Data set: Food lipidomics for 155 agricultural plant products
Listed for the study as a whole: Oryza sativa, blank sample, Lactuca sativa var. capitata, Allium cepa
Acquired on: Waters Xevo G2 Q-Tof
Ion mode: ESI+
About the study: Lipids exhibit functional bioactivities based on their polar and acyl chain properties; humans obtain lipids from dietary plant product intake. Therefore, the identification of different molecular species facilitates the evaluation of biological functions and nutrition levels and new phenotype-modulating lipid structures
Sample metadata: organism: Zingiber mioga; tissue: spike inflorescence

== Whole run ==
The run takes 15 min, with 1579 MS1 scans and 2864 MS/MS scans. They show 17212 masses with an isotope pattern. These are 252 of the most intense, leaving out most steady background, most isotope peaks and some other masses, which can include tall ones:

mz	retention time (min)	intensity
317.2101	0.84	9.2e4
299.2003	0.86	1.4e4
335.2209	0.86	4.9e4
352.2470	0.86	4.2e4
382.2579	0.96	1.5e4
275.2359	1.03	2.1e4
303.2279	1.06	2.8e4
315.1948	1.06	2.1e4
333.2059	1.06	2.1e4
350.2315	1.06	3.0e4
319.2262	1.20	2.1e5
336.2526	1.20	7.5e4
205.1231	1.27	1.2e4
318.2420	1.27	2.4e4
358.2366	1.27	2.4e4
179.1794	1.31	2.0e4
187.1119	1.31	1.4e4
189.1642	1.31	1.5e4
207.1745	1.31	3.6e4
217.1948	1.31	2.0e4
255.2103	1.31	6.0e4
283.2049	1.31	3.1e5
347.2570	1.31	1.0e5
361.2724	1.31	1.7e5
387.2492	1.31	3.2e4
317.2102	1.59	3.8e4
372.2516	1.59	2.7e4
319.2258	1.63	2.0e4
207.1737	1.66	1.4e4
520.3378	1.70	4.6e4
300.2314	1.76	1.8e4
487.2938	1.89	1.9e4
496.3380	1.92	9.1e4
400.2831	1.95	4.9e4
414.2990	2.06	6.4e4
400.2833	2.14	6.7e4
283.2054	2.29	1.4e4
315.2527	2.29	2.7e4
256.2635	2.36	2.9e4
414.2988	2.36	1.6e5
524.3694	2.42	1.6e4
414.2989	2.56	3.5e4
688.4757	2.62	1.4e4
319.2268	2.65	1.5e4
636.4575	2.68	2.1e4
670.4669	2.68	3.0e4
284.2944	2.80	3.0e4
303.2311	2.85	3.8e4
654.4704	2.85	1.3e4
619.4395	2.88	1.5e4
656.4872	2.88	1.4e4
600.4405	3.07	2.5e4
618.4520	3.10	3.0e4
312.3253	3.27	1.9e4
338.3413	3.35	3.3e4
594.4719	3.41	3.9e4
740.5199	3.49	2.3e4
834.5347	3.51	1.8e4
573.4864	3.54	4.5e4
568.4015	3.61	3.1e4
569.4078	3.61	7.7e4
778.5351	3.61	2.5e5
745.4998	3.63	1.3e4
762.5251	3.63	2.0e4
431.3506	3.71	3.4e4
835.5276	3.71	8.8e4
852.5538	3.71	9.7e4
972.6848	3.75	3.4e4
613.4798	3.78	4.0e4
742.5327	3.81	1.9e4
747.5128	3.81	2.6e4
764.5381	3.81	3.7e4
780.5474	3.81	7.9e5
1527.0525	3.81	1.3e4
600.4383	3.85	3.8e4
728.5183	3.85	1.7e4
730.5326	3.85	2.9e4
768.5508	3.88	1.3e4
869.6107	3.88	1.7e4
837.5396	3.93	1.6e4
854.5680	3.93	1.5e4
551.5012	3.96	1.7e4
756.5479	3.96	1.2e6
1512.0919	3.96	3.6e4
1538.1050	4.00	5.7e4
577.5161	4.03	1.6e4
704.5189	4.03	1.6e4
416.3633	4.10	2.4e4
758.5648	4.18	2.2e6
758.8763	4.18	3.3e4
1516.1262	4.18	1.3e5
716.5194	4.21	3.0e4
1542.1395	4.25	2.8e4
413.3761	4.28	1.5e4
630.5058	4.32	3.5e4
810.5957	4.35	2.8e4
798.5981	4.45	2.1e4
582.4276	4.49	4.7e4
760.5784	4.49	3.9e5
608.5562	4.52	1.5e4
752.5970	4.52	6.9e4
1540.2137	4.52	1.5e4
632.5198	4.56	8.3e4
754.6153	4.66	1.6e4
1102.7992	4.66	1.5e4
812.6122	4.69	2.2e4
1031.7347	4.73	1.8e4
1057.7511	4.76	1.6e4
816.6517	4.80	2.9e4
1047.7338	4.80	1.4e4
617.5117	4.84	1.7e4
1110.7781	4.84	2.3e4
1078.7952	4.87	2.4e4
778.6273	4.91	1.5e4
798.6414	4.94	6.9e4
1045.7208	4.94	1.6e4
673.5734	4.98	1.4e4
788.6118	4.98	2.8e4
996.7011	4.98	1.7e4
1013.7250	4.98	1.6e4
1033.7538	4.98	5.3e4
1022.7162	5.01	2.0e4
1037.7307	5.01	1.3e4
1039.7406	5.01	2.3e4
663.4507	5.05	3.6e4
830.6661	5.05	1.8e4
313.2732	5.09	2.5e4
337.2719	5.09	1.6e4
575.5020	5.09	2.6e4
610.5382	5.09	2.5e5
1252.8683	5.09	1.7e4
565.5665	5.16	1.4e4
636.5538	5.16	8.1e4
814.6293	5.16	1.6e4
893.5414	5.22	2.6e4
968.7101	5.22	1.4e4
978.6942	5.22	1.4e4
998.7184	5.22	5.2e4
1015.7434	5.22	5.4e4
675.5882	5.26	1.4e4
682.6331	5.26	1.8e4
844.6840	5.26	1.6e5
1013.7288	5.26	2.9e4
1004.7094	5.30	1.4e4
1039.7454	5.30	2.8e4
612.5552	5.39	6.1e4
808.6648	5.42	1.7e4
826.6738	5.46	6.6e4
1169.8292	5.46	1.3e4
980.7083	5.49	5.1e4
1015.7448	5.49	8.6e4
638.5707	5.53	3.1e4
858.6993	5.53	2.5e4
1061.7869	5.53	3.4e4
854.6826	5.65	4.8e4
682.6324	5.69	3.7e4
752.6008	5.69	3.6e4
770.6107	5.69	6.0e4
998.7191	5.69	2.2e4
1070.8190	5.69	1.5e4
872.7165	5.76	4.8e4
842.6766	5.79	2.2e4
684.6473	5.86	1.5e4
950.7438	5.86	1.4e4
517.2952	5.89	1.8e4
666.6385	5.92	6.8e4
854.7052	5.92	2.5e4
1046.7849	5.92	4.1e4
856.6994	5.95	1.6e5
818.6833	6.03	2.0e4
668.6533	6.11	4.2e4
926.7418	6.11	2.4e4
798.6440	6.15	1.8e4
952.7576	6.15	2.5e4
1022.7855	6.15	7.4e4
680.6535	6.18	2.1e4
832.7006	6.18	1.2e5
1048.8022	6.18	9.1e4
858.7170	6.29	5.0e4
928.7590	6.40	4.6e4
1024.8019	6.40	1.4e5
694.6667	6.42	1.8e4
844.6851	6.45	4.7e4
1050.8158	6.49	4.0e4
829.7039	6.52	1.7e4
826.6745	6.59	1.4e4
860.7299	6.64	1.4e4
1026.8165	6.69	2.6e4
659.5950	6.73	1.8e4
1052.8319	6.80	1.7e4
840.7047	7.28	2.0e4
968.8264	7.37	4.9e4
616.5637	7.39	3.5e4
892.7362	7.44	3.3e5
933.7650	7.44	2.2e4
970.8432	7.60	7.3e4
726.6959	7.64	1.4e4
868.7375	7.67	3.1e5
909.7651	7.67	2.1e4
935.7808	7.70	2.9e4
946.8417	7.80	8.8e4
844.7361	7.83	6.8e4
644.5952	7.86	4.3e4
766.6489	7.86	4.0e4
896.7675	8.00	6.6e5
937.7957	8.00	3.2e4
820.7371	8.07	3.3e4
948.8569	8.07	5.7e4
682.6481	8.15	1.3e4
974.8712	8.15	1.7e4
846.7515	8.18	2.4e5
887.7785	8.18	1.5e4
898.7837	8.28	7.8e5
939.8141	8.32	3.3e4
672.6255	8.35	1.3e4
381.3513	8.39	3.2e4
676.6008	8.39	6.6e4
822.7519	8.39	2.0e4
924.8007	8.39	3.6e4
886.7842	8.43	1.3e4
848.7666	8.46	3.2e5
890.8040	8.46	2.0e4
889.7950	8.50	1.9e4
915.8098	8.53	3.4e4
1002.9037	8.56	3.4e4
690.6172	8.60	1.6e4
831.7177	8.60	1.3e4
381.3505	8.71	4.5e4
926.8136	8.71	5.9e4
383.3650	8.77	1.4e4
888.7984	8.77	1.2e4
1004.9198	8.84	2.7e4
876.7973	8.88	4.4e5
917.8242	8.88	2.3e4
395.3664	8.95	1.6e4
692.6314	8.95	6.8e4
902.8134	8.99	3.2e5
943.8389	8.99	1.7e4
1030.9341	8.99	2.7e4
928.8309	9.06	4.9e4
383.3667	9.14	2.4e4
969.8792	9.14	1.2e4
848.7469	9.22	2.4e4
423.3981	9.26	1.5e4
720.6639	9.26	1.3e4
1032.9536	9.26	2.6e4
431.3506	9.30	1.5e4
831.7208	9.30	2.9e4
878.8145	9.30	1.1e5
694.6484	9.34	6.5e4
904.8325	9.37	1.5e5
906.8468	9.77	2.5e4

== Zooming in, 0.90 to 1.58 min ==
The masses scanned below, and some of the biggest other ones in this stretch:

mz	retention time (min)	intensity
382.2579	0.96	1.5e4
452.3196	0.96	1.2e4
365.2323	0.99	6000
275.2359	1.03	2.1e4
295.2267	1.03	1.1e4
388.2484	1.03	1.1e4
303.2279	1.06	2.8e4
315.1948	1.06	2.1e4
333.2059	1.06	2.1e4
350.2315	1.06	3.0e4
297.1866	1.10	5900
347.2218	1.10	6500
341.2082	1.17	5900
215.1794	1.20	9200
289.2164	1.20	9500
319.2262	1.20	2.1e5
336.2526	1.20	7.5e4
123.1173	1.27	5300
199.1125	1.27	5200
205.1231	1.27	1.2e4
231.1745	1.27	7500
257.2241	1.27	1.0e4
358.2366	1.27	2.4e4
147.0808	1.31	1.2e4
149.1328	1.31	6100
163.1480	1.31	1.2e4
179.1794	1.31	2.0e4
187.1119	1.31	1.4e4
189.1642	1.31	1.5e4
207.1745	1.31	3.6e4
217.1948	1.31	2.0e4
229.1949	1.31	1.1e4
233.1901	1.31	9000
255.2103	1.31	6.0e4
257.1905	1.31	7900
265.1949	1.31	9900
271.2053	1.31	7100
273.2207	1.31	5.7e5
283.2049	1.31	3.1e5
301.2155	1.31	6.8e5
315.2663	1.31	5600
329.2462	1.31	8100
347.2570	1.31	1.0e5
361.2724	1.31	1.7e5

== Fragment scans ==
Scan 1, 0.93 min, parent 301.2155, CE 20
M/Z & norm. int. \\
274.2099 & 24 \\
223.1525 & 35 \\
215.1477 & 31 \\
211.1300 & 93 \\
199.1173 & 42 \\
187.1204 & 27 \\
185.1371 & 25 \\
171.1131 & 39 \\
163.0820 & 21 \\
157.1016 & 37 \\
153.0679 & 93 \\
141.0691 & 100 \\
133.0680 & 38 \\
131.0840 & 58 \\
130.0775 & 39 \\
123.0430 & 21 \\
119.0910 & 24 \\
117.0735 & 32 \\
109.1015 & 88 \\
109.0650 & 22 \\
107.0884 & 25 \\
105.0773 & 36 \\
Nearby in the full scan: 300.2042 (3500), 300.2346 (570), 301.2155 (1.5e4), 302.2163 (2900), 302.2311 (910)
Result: Tentative composition C20H29O2+. Much of the strong signal is not assigned to this ion.

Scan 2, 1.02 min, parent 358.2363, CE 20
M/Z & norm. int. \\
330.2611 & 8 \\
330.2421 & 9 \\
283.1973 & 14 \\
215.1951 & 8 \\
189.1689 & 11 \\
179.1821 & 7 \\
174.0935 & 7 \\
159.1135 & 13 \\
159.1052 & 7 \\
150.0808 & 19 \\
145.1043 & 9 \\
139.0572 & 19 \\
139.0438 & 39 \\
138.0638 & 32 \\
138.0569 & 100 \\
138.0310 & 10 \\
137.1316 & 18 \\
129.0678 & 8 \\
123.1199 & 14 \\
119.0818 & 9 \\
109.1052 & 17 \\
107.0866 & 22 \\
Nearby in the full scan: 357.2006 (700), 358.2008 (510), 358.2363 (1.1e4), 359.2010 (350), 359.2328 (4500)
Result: Tentative composition C22H32NO3+. Much of the strong signal is not assigned to this ion.

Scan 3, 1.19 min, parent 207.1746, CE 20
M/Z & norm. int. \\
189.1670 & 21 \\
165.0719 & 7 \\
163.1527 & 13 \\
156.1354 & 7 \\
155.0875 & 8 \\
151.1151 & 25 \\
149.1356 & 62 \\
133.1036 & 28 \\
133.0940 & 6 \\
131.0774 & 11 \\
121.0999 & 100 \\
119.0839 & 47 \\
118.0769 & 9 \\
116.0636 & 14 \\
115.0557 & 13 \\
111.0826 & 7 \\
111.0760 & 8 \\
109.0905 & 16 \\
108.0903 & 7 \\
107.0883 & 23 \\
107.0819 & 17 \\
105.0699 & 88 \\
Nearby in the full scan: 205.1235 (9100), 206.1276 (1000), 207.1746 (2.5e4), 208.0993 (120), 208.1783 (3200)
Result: Tentative composition C14H23O+. Much of the strong signal is not assigned to this ion.

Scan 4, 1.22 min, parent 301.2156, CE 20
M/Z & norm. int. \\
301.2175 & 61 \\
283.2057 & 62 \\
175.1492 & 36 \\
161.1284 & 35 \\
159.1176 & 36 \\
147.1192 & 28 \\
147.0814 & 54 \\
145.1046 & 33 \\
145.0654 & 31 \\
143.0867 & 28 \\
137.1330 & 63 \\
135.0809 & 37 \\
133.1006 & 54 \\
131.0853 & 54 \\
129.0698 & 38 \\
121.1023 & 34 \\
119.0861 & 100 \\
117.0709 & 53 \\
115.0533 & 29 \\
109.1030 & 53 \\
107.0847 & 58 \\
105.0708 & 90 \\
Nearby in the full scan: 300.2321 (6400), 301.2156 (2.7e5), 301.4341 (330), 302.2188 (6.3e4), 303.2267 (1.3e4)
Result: Ion formula C20H29O2+; adduct and structure open. Estimated probability 1.00.
Peaks:
105.0708: C8H9+
107.0847: C8H11+
115.0533: C9H7+
119.0861: C9H11+
129.0698: C10H9+
131.0853: C10H11+
133.1006: C10H13+
135.0809: C9H11O+
137.1330: C10H17+
145.0654: C10H9O+
147.0814: C10H11O+
159.1176: C12H15+
283.2057: C20H27O+ (H2O lost)
301.2175: C20H29O2+ (precursor)

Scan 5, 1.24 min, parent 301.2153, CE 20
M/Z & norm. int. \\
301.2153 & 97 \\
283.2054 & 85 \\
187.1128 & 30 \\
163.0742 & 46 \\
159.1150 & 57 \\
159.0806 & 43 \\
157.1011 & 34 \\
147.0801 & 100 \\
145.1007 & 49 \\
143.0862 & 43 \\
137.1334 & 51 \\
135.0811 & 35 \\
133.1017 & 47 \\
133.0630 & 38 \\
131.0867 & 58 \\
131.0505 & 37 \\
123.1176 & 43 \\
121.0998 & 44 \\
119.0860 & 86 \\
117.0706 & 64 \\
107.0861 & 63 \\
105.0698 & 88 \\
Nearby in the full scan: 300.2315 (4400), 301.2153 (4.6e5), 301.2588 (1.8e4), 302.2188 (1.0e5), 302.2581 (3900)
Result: Ion formula C20H29O2+; adduct and structure open. Estimated probability 1.00.
Peaks:
105.0698: C8H9+
107.0861: C8H11+
117.0706: C9H9+
119.0860: C9H11+
123.1176: C9H15+
133.1017: C10H13+
135.0811: C9H11O+
137.1334: C10H17+
143.0862: C11H11+
145.1007: C11H13+
147.0801: C10H11O+
157.1011: C12H13+
159.0806: C11H11O+
187.1128: C13H15O+
283.2054: C20H27O+ (H2O lost)
301.2153: C20H29O2+ (precursor)

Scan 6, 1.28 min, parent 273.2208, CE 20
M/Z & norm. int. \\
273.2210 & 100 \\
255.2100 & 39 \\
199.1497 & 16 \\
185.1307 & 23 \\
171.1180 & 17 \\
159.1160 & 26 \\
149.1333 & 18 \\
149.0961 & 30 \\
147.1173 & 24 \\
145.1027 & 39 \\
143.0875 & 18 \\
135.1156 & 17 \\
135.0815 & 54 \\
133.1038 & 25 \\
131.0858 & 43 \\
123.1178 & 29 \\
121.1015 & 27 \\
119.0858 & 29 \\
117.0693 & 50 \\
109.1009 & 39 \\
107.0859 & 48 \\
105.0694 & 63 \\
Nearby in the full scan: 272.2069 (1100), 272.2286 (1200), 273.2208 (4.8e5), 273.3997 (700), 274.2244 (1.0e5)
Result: Ion formula C19H29O+; adduct and structure open. Estimated probability 1.00.
Peaks:
105.0694: C8H9+
107.0859: C8H11+
109.1009: C8H13+
117.0693: C9H9+
119.0858: C9H11+
121.1015: C9H13+
123.1178: C9H15+
131.0858: C10H11+
135.0815: C9H11O+
147.1173: C11H15+
149.0961: C10H13O+
149.1333: C11H17+
159.1160: C12H15+
255.2100: C19H27+ (H2O lost)
273.2210: C19H29O+ (precursor)

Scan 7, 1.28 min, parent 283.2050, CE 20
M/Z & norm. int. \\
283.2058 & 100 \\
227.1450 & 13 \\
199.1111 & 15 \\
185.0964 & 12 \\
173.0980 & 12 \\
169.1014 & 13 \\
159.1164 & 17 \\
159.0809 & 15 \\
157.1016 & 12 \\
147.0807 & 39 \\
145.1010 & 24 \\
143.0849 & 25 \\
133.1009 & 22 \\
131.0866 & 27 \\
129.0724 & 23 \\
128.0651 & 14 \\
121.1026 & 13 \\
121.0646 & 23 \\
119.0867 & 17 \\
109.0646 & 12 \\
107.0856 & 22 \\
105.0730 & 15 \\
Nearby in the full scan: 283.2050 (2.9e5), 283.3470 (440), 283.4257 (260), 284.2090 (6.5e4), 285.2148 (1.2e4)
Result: This mass peaks at the same time as that of scan 1, and together they fit one molecule, C20H28O2, as [M+H]+ there and [M+H-H2O]+ here. The ion is then C20H27O+.
Peaks:
107.0856: C8H11+
109.0646: C7H9O+
121.0646: C8H9O+
133.1009: C10H13+
143.0849: C11H11+
145.1010: C11H13+
147.0807: C10H11O+
157.1016: C12H13+
159.0809: C11H11O+
159.1164: C12H15+
169.1014: C13H13+
185.0964: C13H13O+ (C7H14 lost)
199.1111: C14H15O+ (C6H12 lost)
283.2058: C20H27O+ (precursor)

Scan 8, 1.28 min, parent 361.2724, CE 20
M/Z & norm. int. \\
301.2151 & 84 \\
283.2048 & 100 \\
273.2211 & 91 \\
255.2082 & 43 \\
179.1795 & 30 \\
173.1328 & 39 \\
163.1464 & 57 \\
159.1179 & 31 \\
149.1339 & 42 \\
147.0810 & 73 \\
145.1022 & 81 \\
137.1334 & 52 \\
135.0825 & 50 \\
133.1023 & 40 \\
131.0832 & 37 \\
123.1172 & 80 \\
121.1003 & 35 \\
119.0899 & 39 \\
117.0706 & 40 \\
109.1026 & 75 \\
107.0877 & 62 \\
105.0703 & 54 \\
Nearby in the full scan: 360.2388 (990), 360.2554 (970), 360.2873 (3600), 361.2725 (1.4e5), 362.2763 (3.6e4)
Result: Ion formula C23H37O3+; adduct and structure open. Estimated probability 0.99.
Peaks:
105.0703: C8H9+
117.0706: C9H9+
121.1003: C9H13+
123.1172: C9H15+
137.1334: C10H17+
147.0810: C10H11O+
173.1328: C13H17+
179.1795: C13H23+
273.2211: C19H29O+ (C4H8O2 lost)
283.2048: C20H27O+
301.2151: C20H29O2+ (C3H8O lost)

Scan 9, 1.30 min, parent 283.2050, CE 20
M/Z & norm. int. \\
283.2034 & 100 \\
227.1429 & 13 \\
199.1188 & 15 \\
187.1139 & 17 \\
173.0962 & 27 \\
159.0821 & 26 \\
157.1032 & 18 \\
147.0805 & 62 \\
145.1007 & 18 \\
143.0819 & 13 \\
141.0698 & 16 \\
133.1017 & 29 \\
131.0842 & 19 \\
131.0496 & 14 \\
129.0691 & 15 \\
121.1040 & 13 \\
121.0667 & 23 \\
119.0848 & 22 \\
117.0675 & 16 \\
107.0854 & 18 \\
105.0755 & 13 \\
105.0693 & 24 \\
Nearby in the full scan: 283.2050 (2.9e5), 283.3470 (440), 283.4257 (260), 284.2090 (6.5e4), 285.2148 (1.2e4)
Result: This mass peaks at the same time as that of scan 1, and together they fit one molecule, C20H28O2, as [M+H]+ there and [M+H-H2O]+ here. Going by this scan only: Precursor loses C4H8 to 227.1429. Formula candidates: C20H27O+, score 0.86. Under C20H27O+: peaks explained: 227.1429 C16H19O+, 173.0962 C12H13O+, 147.0805 C10H11O+, 145.1007 C11H13+, 141.0698 C11H9+, 133.1017 C10H13+, 131.0496 C9H7O+, 129.0691 C10H9+, 119.0848 C9H11+, 107.0854 C8H11+, 105.0693 C8H9+. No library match.

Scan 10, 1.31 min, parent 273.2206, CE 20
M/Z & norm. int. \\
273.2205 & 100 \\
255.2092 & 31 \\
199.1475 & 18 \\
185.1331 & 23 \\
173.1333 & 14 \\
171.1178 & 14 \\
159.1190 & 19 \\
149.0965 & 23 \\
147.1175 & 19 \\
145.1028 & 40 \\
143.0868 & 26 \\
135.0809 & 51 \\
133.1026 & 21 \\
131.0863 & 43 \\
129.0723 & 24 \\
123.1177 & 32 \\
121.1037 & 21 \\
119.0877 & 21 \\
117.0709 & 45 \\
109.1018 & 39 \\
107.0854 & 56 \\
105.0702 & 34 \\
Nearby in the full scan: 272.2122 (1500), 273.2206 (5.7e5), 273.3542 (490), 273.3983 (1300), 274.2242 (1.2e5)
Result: Ion formula C19H29O+; adduct and structure open.

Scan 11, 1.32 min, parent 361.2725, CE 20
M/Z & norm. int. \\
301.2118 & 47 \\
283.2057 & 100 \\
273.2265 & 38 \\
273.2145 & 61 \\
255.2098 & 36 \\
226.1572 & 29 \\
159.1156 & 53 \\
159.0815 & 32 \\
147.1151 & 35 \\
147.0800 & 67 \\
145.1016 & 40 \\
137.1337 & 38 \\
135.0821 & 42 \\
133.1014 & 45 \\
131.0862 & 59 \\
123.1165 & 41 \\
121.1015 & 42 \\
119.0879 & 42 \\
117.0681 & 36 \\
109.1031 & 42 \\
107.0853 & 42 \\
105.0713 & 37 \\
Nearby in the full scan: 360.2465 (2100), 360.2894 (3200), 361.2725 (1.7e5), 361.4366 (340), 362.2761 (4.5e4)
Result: Ion formula C23H37O3+; adduct and structure open. A better scan would help confirm this.

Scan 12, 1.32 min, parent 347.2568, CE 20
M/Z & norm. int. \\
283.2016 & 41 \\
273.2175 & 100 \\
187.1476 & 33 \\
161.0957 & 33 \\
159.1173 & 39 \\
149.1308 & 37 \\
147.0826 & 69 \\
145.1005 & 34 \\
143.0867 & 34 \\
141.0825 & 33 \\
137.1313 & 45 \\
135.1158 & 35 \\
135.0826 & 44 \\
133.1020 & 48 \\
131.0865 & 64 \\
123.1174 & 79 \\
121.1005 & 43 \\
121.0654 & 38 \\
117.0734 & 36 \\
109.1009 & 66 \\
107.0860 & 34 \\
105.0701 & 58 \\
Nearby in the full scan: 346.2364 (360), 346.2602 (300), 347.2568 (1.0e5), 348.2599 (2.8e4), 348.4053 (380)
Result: Ion formula C22H35O3+; adduct and structure open.

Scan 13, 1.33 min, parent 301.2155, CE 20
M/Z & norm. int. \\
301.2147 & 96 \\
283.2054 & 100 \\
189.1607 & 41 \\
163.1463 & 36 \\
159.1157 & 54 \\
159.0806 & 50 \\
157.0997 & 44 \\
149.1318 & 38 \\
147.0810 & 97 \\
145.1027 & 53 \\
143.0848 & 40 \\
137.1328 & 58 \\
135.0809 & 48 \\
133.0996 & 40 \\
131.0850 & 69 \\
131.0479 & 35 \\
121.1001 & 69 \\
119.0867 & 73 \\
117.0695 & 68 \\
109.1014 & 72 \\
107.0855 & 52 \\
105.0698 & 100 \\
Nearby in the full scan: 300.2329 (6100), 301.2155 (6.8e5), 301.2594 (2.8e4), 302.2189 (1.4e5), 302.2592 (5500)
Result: Ion formula C20H29O2+; adduct and structure open. Estimated probability 1.00.
Peaks:
105.0698: C8H9+
107.0855: C8H11+
109.1014: C8H13+
117.0695: C9H9+
131.0850: C10H11+
135.0809: C9H11O+
137.1328: C10H17+
143.0848: C11H11+
147.0810: C10H11O+
149.1318: C11H17+
159.0806: C11H11O+
283.2054: C20H27O+ (H2O lost)
301.2147: C20H29O2+ (precursor)

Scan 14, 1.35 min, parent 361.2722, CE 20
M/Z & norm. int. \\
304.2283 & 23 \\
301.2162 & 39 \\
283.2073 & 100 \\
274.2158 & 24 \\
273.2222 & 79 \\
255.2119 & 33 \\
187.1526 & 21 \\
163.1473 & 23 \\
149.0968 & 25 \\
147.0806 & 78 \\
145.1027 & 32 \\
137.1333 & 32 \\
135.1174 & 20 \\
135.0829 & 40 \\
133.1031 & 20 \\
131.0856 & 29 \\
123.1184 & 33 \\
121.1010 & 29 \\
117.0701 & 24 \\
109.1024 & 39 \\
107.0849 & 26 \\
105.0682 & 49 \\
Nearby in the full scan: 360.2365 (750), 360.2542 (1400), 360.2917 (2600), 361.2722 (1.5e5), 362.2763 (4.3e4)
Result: Ion formula C23H37O3+; adduct and structure open. Estimated probability 0.99.
Peaks:
107.0849: C8H11+
117.0701: C9H9+
121.1010: C9H13+
131.0856: C10H11+
135.1174: C10H15+
137.1333: C10H17+
147.0806: C10H11O+
149.0968: C10H13O+
163.1473: C12H19+
255.2119: C19H27+
273.2222: C19H29O+ (C4H8O2 lost)
283.2073: C20H27O+
301.2162: C20H29O2+ (C3H8O lost)

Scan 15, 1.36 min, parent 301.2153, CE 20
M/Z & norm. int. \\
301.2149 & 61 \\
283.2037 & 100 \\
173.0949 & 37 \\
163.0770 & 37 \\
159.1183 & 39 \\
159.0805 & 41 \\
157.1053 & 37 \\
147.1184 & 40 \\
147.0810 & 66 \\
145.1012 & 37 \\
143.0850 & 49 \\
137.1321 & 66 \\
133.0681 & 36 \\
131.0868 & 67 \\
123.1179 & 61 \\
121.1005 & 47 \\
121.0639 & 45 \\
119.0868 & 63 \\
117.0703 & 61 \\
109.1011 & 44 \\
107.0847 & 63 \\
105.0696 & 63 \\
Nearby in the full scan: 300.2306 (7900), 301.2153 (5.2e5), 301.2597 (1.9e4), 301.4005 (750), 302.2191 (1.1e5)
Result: Ion formula C20H29O2+; adduct and structure open.

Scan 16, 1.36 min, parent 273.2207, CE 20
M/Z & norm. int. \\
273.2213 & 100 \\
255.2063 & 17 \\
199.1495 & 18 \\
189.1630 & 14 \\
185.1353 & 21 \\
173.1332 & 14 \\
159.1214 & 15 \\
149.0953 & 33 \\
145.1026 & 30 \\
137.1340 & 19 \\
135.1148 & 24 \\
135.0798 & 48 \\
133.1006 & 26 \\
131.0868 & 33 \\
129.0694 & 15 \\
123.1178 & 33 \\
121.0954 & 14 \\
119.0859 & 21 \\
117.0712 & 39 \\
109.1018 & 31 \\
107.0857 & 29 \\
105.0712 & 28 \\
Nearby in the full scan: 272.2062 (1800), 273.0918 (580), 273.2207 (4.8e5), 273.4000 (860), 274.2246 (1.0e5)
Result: Ion formula C19H29O+; adduct and structure open. A better scan would help confirm this.

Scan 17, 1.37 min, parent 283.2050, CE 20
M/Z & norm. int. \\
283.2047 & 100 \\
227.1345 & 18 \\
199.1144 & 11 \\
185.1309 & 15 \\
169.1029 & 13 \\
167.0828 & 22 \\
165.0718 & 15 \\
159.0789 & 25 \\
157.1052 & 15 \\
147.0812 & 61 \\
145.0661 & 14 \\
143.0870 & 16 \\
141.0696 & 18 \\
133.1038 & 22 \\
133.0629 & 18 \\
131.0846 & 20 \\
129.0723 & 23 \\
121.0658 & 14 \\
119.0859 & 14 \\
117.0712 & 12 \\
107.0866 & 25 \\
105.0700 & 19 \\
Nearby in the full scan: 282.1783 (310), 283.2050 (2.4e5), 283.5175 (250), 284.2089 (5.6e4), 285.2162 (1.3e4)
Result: This mass peaks at the same time as that of scan 1, and together they fit one molecule, C20H28O2, as [M+H]+ there and [M+H-H2O]+ here. That would make the ion C20H27O+.

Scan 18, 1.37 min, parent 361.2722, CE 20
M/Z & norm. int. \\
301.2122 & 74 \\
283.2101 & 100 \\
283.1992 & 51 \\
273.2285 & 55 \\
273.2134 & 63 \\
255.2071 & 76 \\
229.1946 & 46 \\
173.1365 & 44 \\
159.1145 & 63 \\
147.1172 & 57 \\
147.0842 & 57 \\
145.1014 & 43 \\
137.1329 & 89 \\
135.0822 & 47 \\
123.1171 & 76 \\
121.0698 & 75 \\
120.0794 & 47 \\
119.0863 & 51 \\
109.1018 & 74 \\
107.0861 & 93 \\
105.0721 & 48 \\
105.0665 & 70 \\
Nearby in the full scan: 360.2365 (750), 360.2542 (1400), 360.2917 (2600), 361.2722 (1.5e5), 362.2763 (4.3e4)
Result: Small ions: 147.1172 C11H15+, 145.1014 C11H13+, 137.1329 C10H17+, 123.1171 C9H15+, 119.0863 C9H11+, 109.1018 C8H13+, 107.0861 C8H11+. Formula: undetermined. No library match.

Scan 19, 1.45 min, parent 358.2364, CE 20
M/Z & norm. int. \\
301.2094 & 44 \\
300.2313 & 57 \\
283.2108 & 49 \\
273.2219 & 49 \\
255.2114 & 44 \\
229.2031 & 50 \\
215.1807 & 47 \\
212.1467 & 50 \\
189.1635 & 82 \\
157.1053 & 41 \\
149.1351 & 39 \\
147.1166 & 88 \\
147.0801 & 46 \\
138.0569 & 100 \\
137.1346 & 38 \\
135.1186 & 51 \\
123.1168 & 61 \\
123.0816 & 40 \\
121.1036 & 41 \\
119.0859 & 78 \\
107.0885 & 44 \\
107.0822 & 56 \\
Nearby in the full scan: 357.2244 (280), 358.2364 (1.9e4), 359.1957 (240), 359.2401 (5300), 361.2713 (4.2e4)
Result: Tentative composition C22H32NO3+. Much of the strong signal is not assigned to this ion.

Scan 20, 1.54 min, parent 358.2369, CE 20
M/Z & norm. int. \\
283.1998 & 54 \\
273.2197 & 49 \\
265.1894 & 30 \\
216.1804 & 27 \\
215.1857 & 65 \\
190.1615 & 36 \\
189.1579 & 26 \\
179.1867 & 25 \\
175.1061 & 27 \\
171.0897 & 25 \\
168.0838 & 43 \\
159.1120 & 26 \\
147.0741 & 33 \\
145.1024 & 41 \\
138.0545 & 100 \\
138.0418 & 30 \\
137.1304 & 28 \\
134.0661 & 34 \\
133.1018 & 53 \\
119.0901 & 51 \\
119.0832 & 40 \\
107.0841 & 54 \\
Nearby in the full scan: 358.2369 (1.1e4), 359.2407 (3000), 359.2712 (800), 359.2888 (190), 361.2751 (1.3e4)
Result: Tentative composition C22H32NO3+. Much of the strong signal is not assigned to this ion.

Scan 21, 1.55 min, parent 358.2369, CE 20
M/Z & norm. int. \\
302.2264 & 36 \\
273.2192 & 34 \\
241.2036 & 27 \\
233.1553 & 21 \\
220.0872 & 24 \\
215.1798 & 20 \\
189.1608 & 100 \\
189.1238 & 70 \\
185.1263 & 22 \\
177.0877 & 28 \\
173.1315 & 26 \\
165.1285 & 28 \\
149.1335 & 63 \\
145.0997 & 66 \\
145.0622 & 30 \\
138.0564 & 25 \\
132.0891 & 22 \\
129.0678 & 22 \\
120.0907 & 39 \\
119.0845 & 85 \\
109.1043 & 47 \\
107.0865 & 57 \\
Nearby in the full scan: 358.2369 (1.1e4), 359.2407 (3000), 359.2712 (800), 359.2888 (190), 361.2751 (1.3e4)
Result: Tentative composition C22H32NO3+. A better scan would help confirm this. Much of the strong signal is not assigned to this ion.

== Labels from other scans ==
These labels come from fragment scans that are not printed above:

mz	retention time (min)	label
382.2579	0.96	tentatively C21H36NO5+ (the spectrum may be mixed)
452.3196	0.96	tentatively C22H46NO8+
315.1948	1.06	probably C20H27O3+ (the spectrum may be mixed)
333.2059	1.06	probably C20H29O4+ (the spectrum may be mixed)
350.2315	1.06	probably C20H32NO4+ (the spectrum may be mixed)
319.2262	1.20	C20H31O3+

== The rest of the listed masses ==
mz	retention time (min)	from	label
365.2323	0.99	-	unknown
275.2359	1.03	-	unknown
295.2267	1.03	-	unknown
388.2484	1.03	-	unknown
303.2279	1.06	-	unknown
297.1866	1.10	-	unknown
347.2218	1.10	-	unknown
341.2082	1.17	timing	probably [M+Na]+ of the molecule that gives 319.2262 (C20H30O3)
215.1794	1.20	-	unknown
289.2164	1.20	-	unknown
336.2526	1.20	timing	probably [M+NH4]+ of the molecule that gives 319.2262 (C20H30O3)
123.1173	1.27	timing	probably an in-source fragment of the molecule that gives 361.2724 (C23H37O3+)
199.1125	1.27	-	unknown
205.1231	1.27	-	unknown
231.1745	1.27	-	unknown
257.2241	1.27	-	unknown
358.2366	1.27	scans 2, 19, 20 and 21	tentatively C22H32NO3+ (the spectrum may be mixed)
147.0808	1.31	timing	probably an in-source fragment of the molecule that gives 361.2724 (C23H37O3+)
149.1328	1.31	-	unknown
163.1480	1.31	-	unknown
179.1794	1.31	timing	probably an in-source fragment of the molecule that gives 361.2724 (C23H37O3+)
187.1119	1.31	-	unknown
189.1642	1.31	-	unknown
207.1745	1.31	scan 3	tentatively C14H23O+ (the spectrum may be mixed)
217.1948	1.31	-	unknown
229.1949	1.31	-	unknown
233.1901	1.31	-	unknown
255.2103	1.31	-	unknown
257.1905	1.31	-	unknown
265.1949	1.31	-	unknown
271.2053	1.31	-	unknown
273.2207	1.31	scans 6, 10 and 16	C19H29O+
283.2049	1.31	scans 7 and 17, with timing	C20H27O+, probably an in-source fragment of the molecule that gives 361.2724 (C23H37O3+)
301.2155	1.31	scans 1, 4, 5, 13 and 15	tentatively C20H29O2+ (the spectrum may be mixed)
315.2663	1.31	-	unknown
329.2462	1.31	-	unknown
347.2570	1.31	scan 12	probably C22H35O3+
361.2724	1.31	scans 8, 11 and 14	C23H37O3+

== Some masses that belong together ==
- At 1.20 min, 3 masses probably come from one molecule, C20H30O3: 319.2262 [M+H]+, 341.2082 [M+Na]+ and 336.2526 [M+NH4]+.